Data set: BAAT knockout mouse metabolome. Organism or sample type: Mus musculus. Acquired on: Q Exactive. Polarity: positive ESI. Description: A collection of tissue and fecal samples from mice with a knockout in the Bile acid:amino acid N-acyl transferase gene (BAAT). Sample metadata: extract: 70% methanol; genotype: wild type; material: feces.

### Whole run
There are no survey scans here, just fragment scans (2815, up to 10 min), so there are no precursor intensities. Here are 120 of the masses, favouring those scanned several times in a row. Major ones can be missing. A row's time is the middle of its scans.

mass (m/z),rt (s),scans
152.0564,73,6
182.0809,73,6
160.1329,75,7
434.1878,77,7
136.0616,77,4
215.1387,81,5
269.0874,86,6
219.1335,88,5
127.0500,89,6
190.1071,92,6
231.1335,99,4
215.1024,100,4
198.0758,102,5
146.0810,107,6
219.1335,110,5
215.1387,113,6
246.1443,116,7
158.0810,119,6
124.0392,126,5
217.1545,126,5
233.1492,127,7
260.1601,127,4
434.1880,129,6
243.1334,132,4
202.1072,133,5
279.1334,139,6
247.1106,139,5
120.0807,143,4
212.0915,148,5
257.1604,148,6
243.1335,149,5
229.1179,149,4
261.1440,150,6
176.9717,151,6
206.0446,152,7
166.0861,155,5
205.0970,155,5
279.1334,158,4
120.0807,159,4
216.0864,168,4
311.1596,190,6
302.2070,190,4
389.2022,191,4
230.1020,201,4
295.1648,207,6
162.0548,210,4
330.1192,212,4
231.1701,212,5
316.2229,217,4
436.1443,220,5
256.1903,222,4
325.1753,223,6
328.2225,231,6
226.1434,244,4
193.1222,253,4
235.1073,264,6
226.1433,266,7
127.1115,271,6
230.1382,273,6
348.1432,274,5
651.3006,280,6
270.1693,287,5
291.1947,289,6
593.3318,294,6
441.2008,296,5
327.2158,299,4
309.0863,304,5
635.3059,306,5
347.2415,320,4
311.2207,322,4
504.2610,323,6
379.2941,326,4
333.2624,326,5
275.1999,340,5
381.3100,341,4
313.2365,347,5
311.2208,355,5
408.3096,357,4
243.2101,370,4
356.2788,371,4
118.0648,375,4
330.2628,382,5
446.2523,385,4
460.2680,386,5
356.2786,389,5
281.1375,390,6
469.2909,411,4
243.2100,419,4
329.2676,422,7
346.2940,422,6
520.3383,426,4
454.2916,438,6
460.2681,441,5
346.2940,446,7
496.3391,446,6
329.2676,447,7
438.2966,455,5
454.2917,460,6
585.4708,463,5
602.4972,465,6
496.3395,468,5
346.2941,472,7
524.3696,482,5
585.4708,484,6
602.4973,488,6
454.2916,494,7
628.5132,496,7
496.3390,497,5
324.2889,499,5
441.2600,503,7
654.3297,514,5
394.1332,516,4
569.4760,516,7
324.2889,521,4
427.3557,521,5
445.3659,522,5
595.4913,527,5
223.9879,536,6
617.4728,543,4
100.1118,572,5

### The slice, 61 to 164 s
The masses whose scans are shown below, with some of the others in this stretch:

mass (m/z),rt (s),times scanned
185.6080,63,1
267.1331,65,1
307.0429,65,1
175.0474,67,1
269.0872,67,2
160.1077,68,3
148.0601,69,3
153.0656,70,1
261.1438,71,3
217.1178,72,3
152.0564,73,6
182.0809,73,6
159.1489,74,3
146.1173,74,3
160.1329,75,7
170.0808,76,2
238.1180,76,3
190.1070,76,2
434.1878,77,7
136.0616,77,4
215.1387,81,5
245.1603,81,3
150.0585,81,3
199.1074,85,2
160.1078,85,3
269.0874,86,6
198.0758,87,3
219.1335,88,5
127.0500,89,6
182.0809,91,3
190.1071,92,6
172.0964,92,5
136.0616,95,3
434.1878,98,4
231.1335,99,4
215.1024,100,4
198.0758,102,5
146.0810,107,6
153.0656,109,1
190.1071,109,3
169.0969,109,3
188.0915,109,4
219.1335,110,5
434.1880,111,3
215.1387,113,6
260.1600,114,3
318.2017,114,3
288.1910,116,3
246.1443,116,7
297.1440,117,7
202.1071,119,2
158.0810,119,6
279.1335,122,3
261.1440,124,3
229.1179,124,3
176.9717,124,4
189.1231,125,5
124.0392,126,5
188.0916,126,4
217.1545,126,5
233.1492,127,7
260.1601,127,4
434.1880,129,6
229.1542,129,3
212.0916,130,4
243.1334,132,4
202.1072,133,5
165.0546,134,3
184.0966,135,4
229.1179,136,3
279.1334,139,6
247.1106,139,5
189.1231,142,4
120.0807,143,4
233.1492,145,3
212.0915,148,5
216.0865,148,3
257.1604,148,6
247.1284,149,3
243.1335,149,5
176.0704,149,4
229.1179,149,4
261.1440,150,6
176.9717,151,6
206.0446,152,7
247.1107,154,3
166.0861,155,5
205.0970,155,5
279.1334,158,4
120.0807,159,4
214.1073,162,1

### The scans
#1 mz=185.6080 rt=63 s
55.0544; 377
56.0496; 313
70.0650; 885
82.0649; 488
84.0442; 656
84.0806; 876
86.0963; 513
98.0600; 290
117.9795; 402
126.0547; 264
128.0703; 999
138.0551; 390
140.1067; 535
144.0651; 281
Not annotated.

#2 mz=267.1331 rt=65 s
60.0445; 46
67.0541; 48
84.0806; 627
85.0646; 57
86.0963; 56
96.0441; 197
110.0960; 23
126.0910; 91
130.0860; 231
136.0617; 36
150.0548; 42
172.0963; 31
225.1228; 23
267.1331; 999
Ion C13H19N2O4+, likely [M+H]+ of C13H18N2O4; structure open. Likely class: Carboxylic acids and derivatives.
Fragment ions:
- m/z 60.0445 C2H6NO+
- m/z 67.0541 C5H7+
- m/z 84.0806 C5H10N+
- m/z 85.0646 C5H9O+
- m/z 86.0963 C5H12N+
- m/z 96.0441 C5H6NO+
- m/z 126.0910 C7H12NO+
- m/z 130.0860 C6H12NO2+
- m/z 150.0548 C8H8NO2+
- m/z 172.0963 C8H14NO3+
- m/z 267.1331 precursor
Candidates for C13H18N2O4 [M+H]+, with the chance of each:
- CC(=O)NC(CCCCn1ccc(=O)cc1)C(=O)O (in silico), p=0.12
- CC(=O)NC(CCCC[n+]1cccc(O)c1)C(=O)[O-] (in silico), p=0.03
- not listed, p=0.85

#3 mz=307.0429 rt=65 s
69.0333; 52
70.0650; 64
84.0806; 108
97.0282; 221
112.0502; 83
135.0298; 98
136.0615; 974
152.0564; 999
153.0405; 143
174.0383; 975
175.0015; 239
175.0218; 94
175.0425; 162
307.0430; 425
Best ion formula, uncertain: C10H12KN4O5+. This ion alone may not settle the call.

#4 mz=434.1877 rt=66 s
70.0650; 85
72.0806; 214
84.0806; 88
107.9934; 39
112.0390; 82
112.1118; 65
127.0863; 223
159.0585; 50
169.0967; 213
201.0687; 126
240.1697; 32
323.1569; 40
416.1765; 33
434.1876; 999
Ion C17H32N5O4S2+, likely [M+H]+ of C17H31N5O4S2; structure open. Likely class: Carboxylic acids and derivatives.
Fragment ions:
- m/z 70.0650 C4H8N+
- m/z 72.0806 C4H10N+
- m/z 84.0806 C5H10N+
- m/z 107.9934 C2H6NS2+
- m/z 112.0390 C5H6NO2+
- m/z 112.1118 C7H14N+
- m/z 127.0863 C6H11N2O+
- m/z 159.0585 C6H11N2OS+
- m/z 169.0967 C8H13N2O2+
- m/z 240.1697 C12H22N3O2+
- m/z 323.1569 C12H27N4O2S2+
- m/z 416.1765 C17H30N5O3S2+
- m/z 434.1876 precursor

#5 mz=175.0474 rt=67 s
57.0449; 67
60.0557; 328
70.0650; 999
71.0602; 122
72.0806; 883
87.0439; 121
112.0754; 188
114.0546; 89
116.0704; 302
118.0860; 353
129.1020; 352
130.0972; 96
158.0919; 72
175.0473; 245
Ion formula C7H8N2NaO2+; adduct and structure open. This ion alone may not settle the call.

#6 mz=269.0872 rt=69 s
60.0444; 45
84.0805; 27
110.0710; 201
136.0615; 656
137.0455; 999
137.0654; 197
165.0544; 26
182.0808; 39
[M+H]+ of C10H12N4O5, probably Inosine, O=c1nc[nH]c2c1ncn2C1OC(CO)C(O)C1O. Likely class: Purine nucleosides.
Fragment ions:
- m/z 60.0444 C2H6NO+
- m/z 110.0710 C5H8N3+
- m/z 137.0455 C5H5N4O+ (*n1cnc2c(=O)nc[nH]c21)
Candidates for C10H12N4O5 [M+H]+, with the chance of each:
- Inosine, O=c1nc[nH]c2c1ncn2C1OC(CO)C(O)C1O, p=0.87
- not listed, p=0.13

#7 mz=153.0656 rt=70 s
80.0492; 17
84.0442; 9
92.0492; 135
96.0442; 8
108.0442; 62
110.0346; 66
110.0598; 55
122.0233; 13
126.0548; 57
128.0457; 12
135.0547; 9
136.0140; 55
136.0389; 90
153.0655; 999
C7H8N2O2, seen as [M+H]+; assigned to N1-Methyl-2-pyridone-5-carboxamide, Cn1cc(C(N)=O)ccc1=O. Likely class: Pyridines and derivatives.
Fragment ions:
- m/z 80.0492 C5H6N+
- m/z 84.0442 C4H6NO+
- m/z 92.0492 C6H6N+
- m/z 96.0442 C5H6NO+
- m/z 108.0442 C6H6NO+
- m/z 110.0598 C6H8NO+
- m/z 122.0233 C6H4NO2+
- m/z 126.0548 C6H8NO2+
- m/z 135.0547 C7H7N2O+
- m/z 136.0389 C7H6NO2+
- m/z 153.0655 precursor
Candidates for C7H8N2O2 [M+H]+, with the chance of each:
- N1-Methyl-2-pyridone-5-carboxamide, Cn1cc(C(N)=O)ccc1=O, p=0.90
- not listed, p=0.10

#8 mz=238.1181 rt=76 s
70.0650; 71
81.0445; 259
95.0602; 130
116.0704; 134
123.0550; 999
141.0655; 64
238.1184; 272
Ion C11H16N3O3+, likely [M+H]+ of C11H15N3O3; structure open. Likely class: Carboxylic acids and derivatives.
Fragment ions:
- m/z 70.0650 C4H8N+
- m/z 81.0445 C4H5N2+
- m/z 95.0602 C5H7N2+
- m/z 116.0704 C5H10NO2+
- m/z 123.0550 C6H7N2O+
- m/z 141.0655 C6H9N2O2+
- m/z 238.1184 precursor
Candidates for C11H15N3O3 [M+H]+, with the chance of each:
- O=C(O)C1CCCN1C(=O)CCc1c[nH]cn1 (in silico), p=0.21
- not listed, p=0.79

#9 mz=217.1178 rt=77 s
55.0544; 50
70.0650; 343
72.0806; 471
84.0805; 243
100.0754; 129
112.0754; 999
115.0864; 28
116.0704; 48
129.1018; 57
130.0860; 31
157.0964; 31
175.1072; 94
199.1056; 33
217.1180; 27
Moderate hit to 2,5-Bis(acetylamino)pentanoic acid, CC(=O)NCCCC(NC(C)=O)C(=O)O; C9H16N2O4 as [M+H]+. The formula is firmer than the structure. Compound class: Carboxylic acids and derivatives.
Fragment ions:
- m/z 70.0650 C4H8N+
- m/z 72.0806 C4H10N+
- m/z 84.0805 C5H10N+
- m/z 112.0754 C6H10NO+
- m/z 115.0864 C5H11N2O+
- m/z 116.0704 C5H10NO2+
- m/z 129.1018 C6H13N2O+
- m/z 130.0860 C6H12NO2+
- m/z 157.0964 C7H13N2O2+
- m/z 175.1072 C7H15N2O3+
- m/z 217.1180 precursor

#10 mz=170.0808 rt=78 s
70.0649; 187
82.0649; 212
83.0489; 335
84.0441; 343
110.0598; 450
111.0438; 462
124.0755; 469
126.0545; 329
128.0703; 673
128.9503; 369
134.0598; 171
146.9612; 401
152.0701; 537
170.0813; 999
Ion formula C8H12NO3+; adduct and structure open.
Fragment ions:
- m/z 70.0649 C4H8N+
- m/z 82.0649 C5H8N+
- m/z 83.0489 C5H7O+
- m/z 84.0441 C4H6NO+
- m/z 110.0598 C6H8NO+
- m/z 111.0438 C6H7O2+
- m/z 124.0755 C7H10NO+
- m/z 126.0545 C6H8NO2+
- m/z 128.0703 C6H10NO2+
- m/z 134.0598 C8H8NO+
- m/z 152.0701 C8H10NO2+
- m/z 170.0813 precursor

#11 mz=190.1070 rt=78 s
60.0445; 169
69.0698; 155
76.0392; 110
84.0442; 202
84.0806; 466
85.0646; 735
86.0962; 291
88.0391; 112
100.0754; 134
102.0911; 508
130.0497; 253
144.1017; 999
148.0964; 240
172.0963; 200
Ion formula C8H16NO4+; adduct and structure open. Likely class: Carboxylic acids and derivatives.
Fragment ions:
- m/z 60.0445 C2H6NO+
- m/z 69.0698 C5H9+
- m/z 76.0392 C2H6NO2+
- m/z 84.0442 C4H6NO+
- m/z 84.0806 C5H10N+
- m/z 85.0646 C5H9O+
- m/z 86.0962 C5H12N+
- m/z 88.0391 C3H6NO2+
- m/z 100.0754 C5H10NO+
- m/z 102.0911 C5H12NO+
- m/z 130.0497 C5H8NO3+
- m/z 144.1017 C7H14NO2+
- m/z 148.0964 C6H14NO3+
- m/z 172.0963 C8H14NO3+

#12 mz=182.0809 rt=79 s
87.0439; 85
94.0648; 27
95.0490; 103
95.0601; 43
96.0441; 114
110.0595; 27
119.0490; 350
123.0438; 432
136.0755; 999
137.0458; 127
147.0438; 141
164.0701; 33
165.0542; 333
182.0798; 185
C9H11NO3, seen as [M+H]+. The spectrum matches Tyrosine, NC(Cc1ccc(O)cc1)C(=O)O (MSI level 2). (Carboxylic acids and derivatives).
Fragment ions:
- m/z 95.0490 C6H7O+
- m/z 119.0490 C8H7O+
- m/z 123.0438 C7H7O2+
- m/z 136.0755 C8H10NO+
- m/z 147.0438 C9H7O2+
- m/z 165.0542 C9H9O3+
- m/z 182.0798 precursor

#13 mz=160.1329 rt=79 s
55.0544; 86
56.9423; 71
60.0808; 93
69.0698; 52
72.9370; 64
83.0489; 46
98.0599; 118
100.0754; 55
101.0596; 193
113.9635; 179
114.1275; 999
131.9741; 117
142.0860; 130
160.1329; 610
Ion formula C8H18NO2+; adduct and structure open. Likely class: Carboxylic acids and derivatives.
Fragment ions:
- m/z 55.0544 C4H7+
- m/z 60.0808 C3H10N+
- m/z 69.0698 C5H9+
- m/z 83.0489 C5H7O+
- m/z 98.0599 C5H8NO+
- m/z 100.0754 C5H10NO+
- m/z 101.0596 C5H9O2+
- m/z 114.1275 C7H16N+
- m/z 160.1329 precursor

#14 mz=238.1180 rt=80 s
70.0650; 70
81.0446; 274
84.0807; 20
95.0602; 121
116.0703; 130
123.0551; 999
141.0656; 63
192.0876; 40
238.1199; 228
Ion C11H16N3O3+, likely [M+H]+ of C11H15N3O3; structure open. Likely class: Carboxylic acids and derivatives.
Fragment ions:
- m/z 70.0650 C4H8N+
- m/z 81.0446 C4H5N2+
- m/z 95.0602 C5H7N2+
- m/z 116.0703 C5H10NO2+
- m/z 123.0551 C6H7N2O+
- m/z 141.0656 C6H9N2O2+
- m/z 238.1199 precursor
Candidates for C11H15N3O3 [M+H]+, with the chance of each:
- O=C(O)C1CCCN1C(=O)CCc1c[nH]cn1 (in silico), p=0.21
- not listed, p=0.79

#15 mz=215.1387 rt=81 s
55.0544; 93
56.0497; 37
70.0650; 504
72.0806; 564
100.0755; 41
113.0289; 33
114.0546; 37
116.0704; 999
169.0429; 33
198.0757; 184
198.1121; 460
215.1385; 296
Ion C10H19N2O3+, likely [M+H]+ of C10H18N2O3; structure open. Likely class: Carboxylic acids and derivatives.
Fragment ions:
- m/z 55.0544 C4H7+
- m/z 70.0650 C4H8N+
- m/z 72.0806 C4H10N+
- m/z 100.0755 C5H10NO+
- m/z 116.0704 C5H10NO2+
- m/z 198.1121 C10H16NO3+
- m/z 215.1385 precursor
Candidates for C10H18N2O3 [M+H]+, with the chance of each:
- 1-(5-aminopentanoyl)pyrrolidine-2-carboxylic acid, NCCCCC(=O)N1CCCC1C(=O)O (in silico), p=0.19
- not listed, p=0.81

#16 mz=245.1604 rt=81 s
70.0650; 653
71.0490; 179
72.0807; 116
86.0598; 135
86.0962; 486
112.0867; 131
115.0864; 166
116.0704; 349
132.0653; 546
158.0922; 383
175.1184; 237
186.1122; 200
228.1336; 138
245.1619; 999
Formula C10H20N4O3, ion [M+H]+. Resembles C4:0 N-Acyl Arginine (CCCC(=O)NC(CCCN=C(N)N)C(=O)O) but not peak for peak; possibly an isomer.
Fragment ions:
- m/z 70.0650 C4H8N+
- m/z 71.0490 C4H7O+
- m/z 72.0807 C4H10N+
- m/z 112.0867 C5H10N3+
- m/z 115.0864 C5H11N2O+
- m/z 116.0704 C5H10NO2+
- m/z 158.0922 C6H12N3O2+
- m/z 175.1184 C6H15N4O2+
- m/z 186.1122 C9H16NO3+
- m/z 228.1336 C10H18N3O3+
- m/z 245.1619 precursor

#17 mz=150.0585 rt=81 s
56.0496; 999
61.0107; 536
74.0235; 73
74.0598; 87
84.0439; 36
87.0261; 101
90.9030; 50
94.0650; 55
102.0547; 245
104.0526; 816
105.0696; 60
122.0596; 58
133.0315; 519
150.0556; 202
C5H11NO2S, seen as [M+H]+. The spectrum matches Methionine, CSCCC(N)C(=O)O (MSI level 2). Belongs to Organic acids and derivatives > Carboxylic acids and derivatives.
Fragment ions:
- m/z 56.0496 C3H6N+
- m/z 61.0107 C2H5S+
- m/z 74.0235 C2H4NO2+
- m/z 74.0598 C3H8NO+
- m/z 84.0439 C4H6NO+
- m/z 87.0261 C4H7S+
- m/z 102.0547 C4H8NO2+
- m/z 104.0526 C4H10NS+
- m/z 133.0315 C5H9O2S+

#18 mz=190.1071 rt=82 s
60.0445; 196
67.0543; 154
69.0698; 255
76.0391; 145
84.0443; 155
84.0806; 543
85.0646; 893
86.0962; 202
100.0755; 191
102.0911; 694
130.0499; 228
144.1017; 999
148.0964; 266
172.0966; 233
Ion formula C8H16NO4+; adduct and structure open. Likely class: Carboxylic acids and derivatives.
Fragment ions:
- m/z 60.0445 C2H6NO+
- m/z 67.0543 C5H7+
- m/z 69.0698 C5H9+
- m/z 76.0391 C2H6NO2+
- m/z 84.0443 C4H6NO+
- m/z 84.0806 C5H10N+
- m/z 85.0646 C5H9O+
- m/z 86.0962 C5H12N+
- m/z 100.0755 C5H10NO+
- m/z 102.0911 C5H12NO+
- m/z 130.0499 C5H8NO3+
- m/z 144.1017 C7H14NO2+
- m/z 148.0964 C6H14NO3+
- m/z 172.0966 C8H14NO3+

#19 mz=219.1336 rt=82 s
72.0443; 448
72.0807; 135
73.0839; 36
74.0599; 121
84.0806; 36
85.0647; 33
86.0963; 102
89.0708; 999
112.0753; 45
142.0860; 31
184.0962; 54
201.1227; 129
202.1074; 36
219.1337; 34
Ion formula C9H19N2O4+; adduct and structure open. Likely class: Carboxylic acids and derivatives.
Fragment ions:
- m/z 72.0443 C3H6NO+
- m/z 72.0807 C4H10N+
- m/z 74.0599 C3H8NO+
- m/z 86.0963 C5H12N+
- m/z 89.0708 C3H9N2O+
- m/z 112.0753 C6H10NO+
- m/z 184.0962 C9H14NO3+
- m/z 201.1227 C9H17N2O3+
- m/z 219.1337 precursor

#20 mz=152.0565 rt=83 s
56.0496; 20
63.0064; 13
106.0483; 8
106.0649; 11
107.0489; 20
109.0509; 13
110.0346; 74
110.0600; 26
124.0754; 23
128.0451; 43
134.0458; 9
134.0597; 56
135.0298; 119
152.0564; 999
Ion formula C5H6N5O+; adduct and structure open. Likely class: Imidazopyrimidines.
Fragment ions:
- m/z 56.0496 C3H6N+
- m/z 109.0509 C4H5N4+
- m/z 110.0346 C4H4N3O+
- m/z 134.0458 C5H4N5+
- m/z 135.0298 C5H3N4O+
- m/z 152.0564 precursor

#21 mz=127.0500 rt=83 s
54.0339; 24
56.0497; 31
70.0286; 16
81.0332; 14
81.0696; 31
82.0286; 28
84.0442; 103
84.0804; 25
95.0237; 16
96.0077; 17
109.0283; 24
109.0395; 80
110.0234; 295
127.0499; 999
Tentative: Thymine (C5H6N2O2, [M+H]+), c1(C)cnc(O)nc1O, or a close isomer. Class: Organoheterocyclic compounds > Diazines.
Fragment ions:
- m/z 54.0339 C3H4N+
- m/z 56.0497 C3H6N+
- m/z 82.0286 C4H4NO+
- m/z 84.0442 C4H6NO+
- m/z 109.0395 C5H5N2O+
- m/z 110.0234 C5H4NO2+
- m/z 127.0499 precursor

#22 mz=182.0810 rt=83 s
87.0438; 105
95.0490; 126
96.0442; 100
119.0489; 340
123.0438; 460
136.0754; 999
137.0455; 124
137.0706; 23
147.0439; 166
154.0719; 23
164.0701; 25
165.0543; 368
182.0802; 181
C9H11NO3, seen as [M+H]+. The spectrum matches Tyrosine, NC(Cc1ccc(O)cc1)C(=O)O (MSI level 2). Belongs to Organic acids and derivatives > Carboxylic acids and derivatives.
Fragment ions:
- m/z 95.0490 C6H7O+
- m/z 119.0489 C8H7O+
- m/z 123.0438 C7H7O2+
- m/z 136.0754 C8H10NO+
- m/z 147.0439 C9H7O2+
- m/z 165.0543 C9H9O3+
- m/z 182.0802 precursor

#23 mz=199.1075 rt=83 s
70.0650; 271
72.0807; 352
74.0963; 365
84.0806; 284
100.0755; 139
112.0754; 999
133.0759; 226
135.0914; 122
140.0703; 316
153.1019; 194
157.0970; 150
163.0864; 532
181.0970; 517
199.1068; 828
Ion formula C9H15N2O3+; adduct and structure open.
Fragment ions:
- m/z 70.0650 C4H8N+
- m/z 72.0807 C4H10N+
- m/z 74.0963 C4H12N+
- m/z 84.0806 C5H10N+
- m/z 100.0755 C5H10NO+
- m/z 112.0754 C6H10NO+
- m/z 133.0759 C8H9N2+
- m/z 135.0914 C8H11N2+
- m/z 140.0703 C7H10NO2+
- m/z 153.1019 C8H13N2O+
- m/z 157.0970 C7H13N2O2+
- m/z 163.0864 C9H11N2O+
- m/z 181.0970 C9H13N2O2+
- m/z 199.1068 precursor
Candidates for C9H14N2O3 [M+H]+, with the chance of each:
- CC(=O)NCCCN1C(=O)CCC1=O (in silico), p=0.11
- not listed, p=0.89

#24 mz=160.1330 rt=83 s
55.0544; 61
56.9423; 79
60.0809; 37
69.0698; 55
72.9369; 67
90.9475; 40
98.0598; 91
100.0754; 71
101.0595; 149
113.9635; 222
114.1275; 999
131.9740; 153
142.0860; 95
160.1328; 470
Ion formula C8H18NO2+; adduct and structure open. Likely class: Carboxylic acids and derivatives.
Fragment ions:
- m/z 55.0544 C4H7+
- m/z 69.0698 C5H9+
- m/z 98.0598 C5H8NO+
- m/z 100.0754 C5H10NO+
- m/z 101.0595 C5H9O2+
- m/z 114.1275 C7H16N+
- m/z 160.1328 precursor

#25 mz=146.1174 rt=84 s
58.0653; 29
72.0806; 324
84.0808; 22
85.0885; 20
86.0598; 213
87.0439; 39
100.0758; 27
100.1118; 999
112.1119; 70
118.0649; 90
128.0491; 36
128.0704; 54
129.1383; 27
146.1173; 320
Ion formula C7H16NO2+; adduct and structure open. Likely class: Carboxylic acids and derivatives.
Fragment ions:
- m/z 72.0806 C4H10N+
- m/z 86.0598 C4H8NO+
- m/z 100.1118 C6H14N+
- m/z 146.1173 precursor

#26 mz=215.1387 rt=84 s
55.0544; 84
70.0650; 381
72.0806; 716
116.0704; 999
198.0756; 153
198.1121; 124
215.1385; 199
Neutral formula C10H18N2O3 ([M+H]+); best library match Valylproline, SMILES CC(C)C(N)C(=O)N1CCCC1C(=O)O. Belongs to Organic acids and derivatives / Carboxylic acids and derivatives.
Fragment ions:
- m/z 55.0544 C4H7+
- m/z 70.0650 C4H8N+ pyrrolinium (proline/pyrrolidine immonium)
- m/z 72.0806 C4H10N+ valine immonium
- m/z 116.0704 C5H10NO2+ (*N1CCCC1C(=O)O)
- m/z 215.1385 precursor

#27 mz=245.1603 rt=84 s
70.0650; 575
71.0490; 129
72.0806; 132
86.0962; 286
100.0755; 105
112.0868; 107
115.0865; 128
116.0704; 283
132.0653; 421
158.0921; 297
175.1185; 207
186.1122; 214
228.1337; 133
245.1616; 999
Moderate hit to C4:0 N-Acyl Arginine, CCCC(=O)NC(CCCN=C(N)N)C(=O)O; C10H20N4O3 as [M+H]+. The formula is firmer than the structure.
Fragment ions:
- m/z 70.0650 C4H8N+
- m/z 71.0490 C4H7O+
- m/z 72.0806 C4H10N+
- m/z 100.0755 C5H10NO+
- m/z 112.0868 C5H10N3+
- m/z 115.0865 C5H11N2O+
- m/z 116.0704 C5H10NO2+
- m/z 158.0921 C6H12N3O2+
- m/z 175.1185 C6H15N4O2+
- m/z 186.1122 C9H16NO3+
- m/z 228.1337 C10H18N3O3+
- m/z 245.1616 precursor

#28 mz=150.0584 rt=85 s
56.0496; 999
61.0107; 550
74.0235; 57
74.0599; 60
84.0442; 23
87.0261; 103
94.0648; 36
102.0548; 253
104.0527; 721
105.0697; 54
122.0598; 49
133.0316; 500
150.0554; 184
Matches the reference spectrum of Methionine. Formula C5H11NO2S, ion [M+H]+, structure CSCCC(N)C(=O)O. Belongs to Organic acids and derivatives / Carboxylic acids and derivatives.
Fragment ions:
- m/z 56.0496 C3H6N+
- m/z 61.0107 C2H5S+
- m/z 74.0235 C2H4NO2+
- m/z 74.0599 C3H8NO+
- m/z 84.0442 C4H6NO+
- m/z 87.0261 C4H7S+
- m/z 102.0548 C4H8NO2+
- m/z 104.0527 C4H10NS+
- m/z 133.0316 C5H9O2S+

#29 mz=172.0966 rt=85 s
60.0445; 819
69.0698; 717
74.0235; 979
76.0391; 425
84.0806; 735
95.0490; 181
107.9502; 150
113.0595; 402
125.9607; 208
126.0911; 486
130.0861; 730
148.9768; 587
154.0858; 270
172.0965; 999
Ion formula C8H14NO3+; adduct and structure open.
Fragment ions:
- m/z 60.0445 C2H6NO+
- m/z 69.0698 C5H9+
- m/z 74.0235 C2H4NO2+
- m/z 76.0391 C2H6NO2+
- m/z 84.0806 C5H10N+
- m/z 95.0490 C6H7O+
- m/z 113.0595 C6H9O2+
- m/z 126.0911 C7H12NO+
- m/z 130.0861 C6H12NO2+
- m/z 154.0858 C8H12NO2+
- m/z 172.0965 precursor

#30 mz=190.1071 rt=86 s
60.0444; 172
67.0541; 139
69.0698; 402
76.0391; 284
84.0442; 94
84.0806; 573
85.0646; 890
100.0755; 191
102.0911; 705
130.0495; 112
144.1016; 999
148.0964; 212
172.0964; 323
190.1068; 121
Ion formula C8H16NO4+; adduct and structure open. Likely class: Carboxylic acids and derivatives.
Fragment ions:
- m/z 60.0444 C2H6NO+
- m/z 67.0541 C5H7+
- m/z 69.0698 C5H9+
- m/z 76.0391 C2H6NO2+
- m/z 84.0442 C4H6NO+
- m/z 84.0806 C5H10N+
- m/z 85.0646 C5H9O+
- m/z 100.0755 C5H10NO+
- m/z 102.0911 C5H12NO+
- m/z 130.0495 C5H8NO3+
- m/z 144.1016 C7H14NO2+
- m/z 148.0964 C6H14NO3+
- m/z 172.0964 C8H14NO3+
- m/z 190.1068 precursor

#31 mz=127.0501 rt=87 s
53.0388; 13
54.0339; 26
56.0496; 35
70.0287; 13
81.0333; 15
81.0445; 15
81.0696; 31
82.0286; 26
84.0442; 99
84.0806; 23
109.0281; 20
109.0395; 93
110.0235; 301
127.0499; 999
Putatively Thymine (C5H6N2O2, [M+H]+): Cc1cnc(O)nc1O. Compound class: Organoheterocyclic compounds / Diazines.
Fragment ions:
- m/z 54.0339 C3H4N+
- m/z 56.0496 C3H6N+
- m/z 81.0445 C4H5N2+
- m/z 82.0286 C4H4NO+
- m/z 84.0442 C4H6NO+
- m/z 109.0395 C5H5N2O+
- m/z 110.0235 C5H4NO2+
- m/z 127.0499 precursor

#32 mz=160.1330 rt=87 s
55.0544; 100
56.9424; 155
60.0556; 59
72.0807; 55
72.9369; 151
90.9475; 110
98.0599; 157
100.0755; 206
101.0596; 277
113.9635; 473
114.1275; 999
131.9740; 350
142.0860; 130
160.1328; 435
Ion formula C8H18NO2+; adduct and structure open. Likely class: Carboxylic acids and derivatives.
Fragment ions:
- m/z 55.0544 C4H7+
- m/z 72.0807 C4H10N+
- m/z 98.0599 C5H8NO+
- m/z 100.0755 C5H10NO+
- m/z 101.0596 C5H9O2+
- m/z 114.1275 C7H16N+
- m/z 160.1328 precursor

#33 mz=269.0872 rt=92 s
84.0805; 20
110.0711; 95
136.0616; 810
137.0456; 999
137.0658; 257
[M+H]+ of C10H12N4O5, probably Inosine, O=c1nc[nH]c2c1ncn2C1OC(CO)C(O)C1O.

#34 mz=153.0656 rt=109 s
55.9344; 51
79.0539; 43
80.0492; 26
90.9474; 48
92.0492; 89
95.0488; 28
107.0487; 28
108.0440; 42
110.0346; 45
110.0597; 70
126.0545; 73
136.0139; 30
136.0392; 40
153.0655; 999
[M+H]+ of C7H8N2O2, probably N1-Methyl-2-pyridone-5-carboxamide, Cn1cc(C(N)=O)ccc1=O. Likely class: Pyridines and derivatives.
Fragment ions:
- m/z 79.0539 C6H7+
- m/z 80.0492 C5H6N+
- m/z 92.0492 C6H6N+
- m/z 95.0488 C6H7O+
- m/z 108.0440 C6H6NO+
- m/z 110.0597 C6H8NO+
- m/z 126.0545 C6H8NO2+
- m/z 136.0392 C7H6NO2+
- m/z 153.0655 precursor
Candidates for C7H8N2O2 [M+H]+, with the chance of each:
- N1-Methyl-2-pyridone-5-carboxamide, Cn1cc(C(N)=O)ccc1=O, p=0.82
- not listed, p=0.18

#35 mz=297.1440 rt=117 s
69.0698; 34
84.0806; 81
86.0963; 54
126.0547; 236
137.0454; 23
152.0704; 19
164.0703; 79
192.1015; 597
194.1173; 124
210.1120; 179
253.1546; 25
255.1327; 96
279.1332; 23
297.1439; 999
Ion C14H21N2O5+, likely [M+H]+ of C14H20N2O5; structure open. Likely class: Carboxylic acids and derivatives.
Fragment ions:
- m/z 69.0698 C5H9+
- m/z 84.0806 C5H10N+
- m/z 86.0963 C5H12N+
- m/z 126.0547 C6H8NO2+
- m/z 164.0703 C9H10NO2+
- m/z 192.1015 C11H14NO2+
- m/z 194.1173 C11H16NO2+
- m/z 210.1120 C11H16NO3+
- m/z 253.1546 C13H21N2O3+
- m/z 255.1327 C12H19N2O4+
- m/z 297.1439 precursor
Candidates for C14H20N2O5 [M+H]+, with the chance of each:
- CC(=O)NC(CCCCn1cc(O)c(=O)cc1C)C(=O)O (in silico), p=0.07
- CC(=O)NC(CCCCn1ccc(=O)c(O)c1C)C(=O)O (in silico), p=0.05
- CC(=O)NC(CCCCNCC(=O)c1ccco1)C(=O)O (in silico), p=0.04
- not listed, p=0.84

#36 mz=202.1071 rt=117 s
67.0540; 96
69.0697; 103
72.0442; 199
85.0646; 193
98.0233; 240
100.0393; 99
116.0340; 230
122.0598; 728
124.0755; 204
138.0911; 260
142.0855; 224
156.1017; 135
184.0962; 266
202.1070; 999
Ion formula C9H16NO4+; adduct and structure open.
Fragment ions:
- m/z 67.0540 C5H7+
- m/z 69.0697 C5H9+
- m/z 72.0442 C3H6NO+
- m/z 85.0646 C5H9O+
- m/z 98.0233 C4H4NO2+
- m/z 100.0393 C4H6NO2+
- m/z 116.0340 C4H6NO3+
- m/z 122.0598 C7H8NO+
- m/z 124.0755 C7H10NO+
- m/z 138.0911 C8H12NO+
- m/z 142.0855 C7H12NO2+
- m/z 156.1017 C8H14NO2+
- m/z 184.0962 C9H14NO3+
- m/z 202.1070 precursor

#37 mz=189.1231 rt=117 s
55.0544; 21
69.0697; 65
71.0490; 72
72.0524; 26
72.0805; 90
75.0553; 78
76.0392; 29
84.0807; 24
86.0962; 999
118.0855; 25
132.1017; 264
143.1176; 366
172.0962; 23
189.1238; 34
Ion C8H17N2O3+, likely [M+H]+ of C8H16N2O3; structure open. Likely class: Carboxylic acids and derivatives.
Fragment ions:
- m/z 69.0697 C5H9+
- m/z 71.0490 C4H7O+
- m/z 72.0805 C4H10N+
- m/z 75.0553 C2H7N2O+
- m/z 86.0962 C5H12N+
- m/z 132.1017 C6H14NO2+
- m/z 143.1176 C7H15N2O+
- m/z 189.1238 precursor
Candidates for C8H16N2O3 [M+H]+, with the chance of each:
- Gly-Ile, CCC(C)C(NC(=O)CN)C(=O)O, p=0.15
- Gly-Leu, CC(C)CC(NC(=O)CN)C(=O)O, p=0.12
- not listed, p=0.73

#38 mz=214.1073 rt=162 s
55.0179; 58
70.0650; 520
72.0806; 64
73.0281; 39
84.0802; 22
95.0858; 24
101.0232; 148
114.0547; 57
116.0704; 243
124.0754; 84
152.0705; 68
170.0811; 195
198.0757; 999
Best ion formula, uncertain: C10H16NO4+.
Fragment ions:
- m/z 55.0179 C3H3O+
- m/z 70.0650 C4H8N+
- m/z 72.0806 C4H10N+
- m/z 101.0232 C4H5O3+
- m/z 114.0547 C5H8NO2+
- m/z 116.0704 C5H10NO2+
- m/z 124.0754 C7H10NO+
- m/z 152.0705 C8H10NO2+
- m/z 170.0811 C8H12NO3+
- m/z 198.0757 C9H12NO4+

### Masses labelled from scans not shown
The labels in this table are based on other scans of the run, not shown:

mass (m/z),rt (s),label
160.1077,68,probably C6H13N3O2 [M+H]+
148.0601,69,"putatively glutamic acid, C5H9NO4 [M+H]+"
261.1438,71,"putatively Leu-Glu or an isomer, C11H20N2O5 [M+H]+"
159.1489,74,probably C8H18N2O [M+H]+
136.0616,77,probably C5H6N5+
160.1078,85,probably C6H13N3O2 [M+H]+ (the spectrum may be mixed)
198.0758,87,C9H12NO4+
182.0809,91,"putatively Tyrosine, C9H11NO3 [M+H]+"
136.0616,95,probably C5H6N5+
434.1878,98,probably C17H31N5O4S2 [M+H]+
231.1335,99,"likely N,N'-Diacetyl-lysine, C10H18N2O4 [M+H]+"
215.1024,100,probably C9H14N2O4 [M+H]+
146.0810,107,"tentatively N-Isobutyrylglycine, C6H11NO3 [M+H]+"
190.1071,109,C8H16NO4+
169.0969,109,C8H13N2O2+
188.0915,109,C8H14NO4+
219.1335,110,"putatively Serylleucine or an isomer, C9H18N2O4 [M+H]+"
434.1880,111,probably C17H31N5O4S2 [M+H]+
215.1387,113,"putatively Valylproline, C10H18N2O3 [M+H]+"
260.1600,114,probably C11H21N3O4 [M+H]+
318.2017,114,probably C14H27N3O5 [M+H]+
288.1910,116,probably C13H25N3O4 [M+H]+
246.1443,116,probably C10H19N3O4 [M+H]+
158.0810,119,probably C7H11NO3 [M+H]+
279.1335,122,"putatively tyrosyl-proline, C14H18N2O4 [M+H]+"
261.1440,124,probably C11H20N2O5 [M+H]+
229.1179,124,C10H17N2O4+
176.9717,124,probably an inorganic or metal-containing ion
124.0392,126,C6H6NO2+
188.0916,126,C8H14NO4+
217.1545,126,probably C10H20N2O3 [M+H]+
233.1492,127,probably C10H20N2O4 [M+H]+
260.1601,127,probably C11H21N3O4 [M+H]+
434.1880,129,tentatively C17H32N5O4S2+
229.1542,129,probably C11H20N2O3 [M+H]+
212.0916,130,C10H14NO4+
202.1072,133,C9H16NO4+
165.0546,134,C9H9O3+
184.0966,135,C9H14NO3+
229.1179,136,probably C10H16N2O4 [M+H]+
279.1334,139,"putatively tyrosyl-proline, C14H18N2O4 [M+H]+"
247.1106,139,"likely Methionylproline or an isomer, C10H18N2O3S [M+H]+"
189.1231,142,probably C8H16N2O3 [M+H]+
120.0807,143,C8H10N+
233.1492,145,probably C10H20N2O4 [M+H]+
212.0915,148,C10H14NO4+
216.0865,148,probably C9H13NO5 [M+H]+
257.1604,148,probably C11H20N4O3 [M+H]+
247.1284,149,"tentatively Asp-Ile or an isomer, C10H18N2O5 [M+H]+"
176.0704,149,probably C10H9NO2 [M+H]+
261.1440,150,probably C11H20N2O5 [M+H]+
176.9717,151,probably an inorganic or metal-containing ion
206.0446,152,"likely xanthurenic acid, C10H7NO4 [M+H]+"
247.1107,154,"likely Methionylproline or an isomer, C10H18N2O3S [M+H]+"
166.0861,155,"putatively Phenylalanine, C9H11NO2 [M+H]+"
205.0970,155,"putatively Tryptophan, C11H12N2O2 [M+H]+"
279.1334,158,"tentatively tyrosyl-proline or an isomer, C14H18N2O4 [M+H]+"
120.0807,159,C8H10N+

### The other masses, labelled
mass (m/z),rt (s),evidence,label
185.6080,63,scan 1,unlabelled
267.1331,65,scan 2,probably C13H18N2O4 [M+H]+
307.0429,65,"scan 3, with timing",probably [M+K]+ of the molecule that gives 269.0872 (likely Inosine)
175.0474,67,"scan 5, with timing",probably [M+Na]+ of the molecule that gives 153.0656 (N1-Methyl-2-pyridone-5-carboxamide)
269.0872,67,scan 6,"likely Inosine, C10H12N4O5 [M+H]+"
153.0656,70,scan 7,"N1-Methyl-2-pyridone-5-carboxamide, C7H8N2O2 [M+H]+"
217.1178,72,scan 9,"tentatively 2,5-Bis(acetylamino)pentanoic acid or an isomer, C9H16N2O4 [M+H]+"
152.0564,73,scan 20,C5H6N5O+
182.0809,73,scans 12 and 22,"putatively Tyrosine, C9H11NO3 [M+H]+"
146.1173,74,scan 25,C7H16NO2+
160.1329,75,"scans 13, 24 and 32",C8H18NO2+
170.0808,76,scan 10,C8H12NO3+
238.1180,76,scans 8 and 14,probably C11H15N3O3 [M+H]+
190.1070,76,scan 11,C8H16NO4+
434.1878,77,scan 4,probably C17H31N5O4S2 [M+H]+
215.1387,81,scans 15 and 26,"putatively Valylproline, C10H18N2O3 [M+H]+"
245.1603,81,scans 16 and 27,"tentatively C4:0 N-Acyl Arginine or an isomer, C10H20N4O3 [M+H]+"
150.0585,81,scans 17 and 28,"putatively Methionine, C5H11NO2S [M+H]+"
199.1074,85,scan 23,C9H15N2O3+
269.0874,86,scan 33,"likely Inosine, C10H12N4O5 [M+H]+"
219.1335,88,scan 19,C9H19N2O4+
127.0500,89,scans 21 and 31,"putatively Thymine, C5H6N2O2 [M+H]+"
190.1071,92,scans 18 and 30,C8H16NO4+
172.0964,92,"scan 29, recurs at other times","C8H14NO3+ (perhaps background, or a peak's tail)"
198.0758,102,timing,probably [M+H-NH3]+ of the molecule that gives 215.1024 (C9H14N2O4)
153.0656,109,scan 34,"likely N1-Methyl-2-pyridone-5-carboxamide, C7H8N2O2 [M+H]+"
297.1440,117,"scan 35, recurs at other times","probably C14H20N2O5 [M+H]+ (perhaps background, or a peak's tail)"
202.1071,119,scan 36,C9H16NO4+
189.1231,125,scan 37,probably C8H16N2O3 [M+H]+
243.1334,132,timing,probably [M+H-NH3]+ of the molecule that gives 260.1601 (C11H21N3O4)
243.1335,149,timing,probably [M+H-H2O]+ of the molecule that gives 261.1440 (C11H20N2O5)
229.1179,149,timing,probably [M+H-H2O]+ of the molecule that gives 247.1284 (tentatively Asp-Ile or an isomer)
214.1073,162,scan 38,tentatively C10H16NO4+

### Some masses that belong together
- At 67 s, 2 masses probably come from one molecule, likely Inosine (C10H12N4O5): 269.0872 [M+H]+ and 307.0429 [M+K]+.
- At 70 s, 2 masses probably come from one molecule, N1-Methyl-2-pyridone-5-carboxamide (C7H8N2O2): 153.0656 [M+H]+ and 175.0474 [M+Na]+.
- At 100 s, 2 masses probably come from one molecule, C9H14N2O4: 215.1024 [M+H]+ and 198.0758 [M+H-NH3]+.
- At 127 s, 2 masses probably come from one molecule, C11H21N3O4: 260.1601 [M+H]+ and 243.1334 [M+H-NH3]+.
- At 149 s, 2 masses probably come from one molecule, tentatively Asp-Ile or an isomer (C10H18N2O5): 247.1284 [M+H]+ and 229.1179 [M+H-H2O]+.
- At 150 s, 2 masses probably come from one molecule, C11H20N2O5: 261.1440 [M+H]+ and 243.1335 [M+H-H2O]+.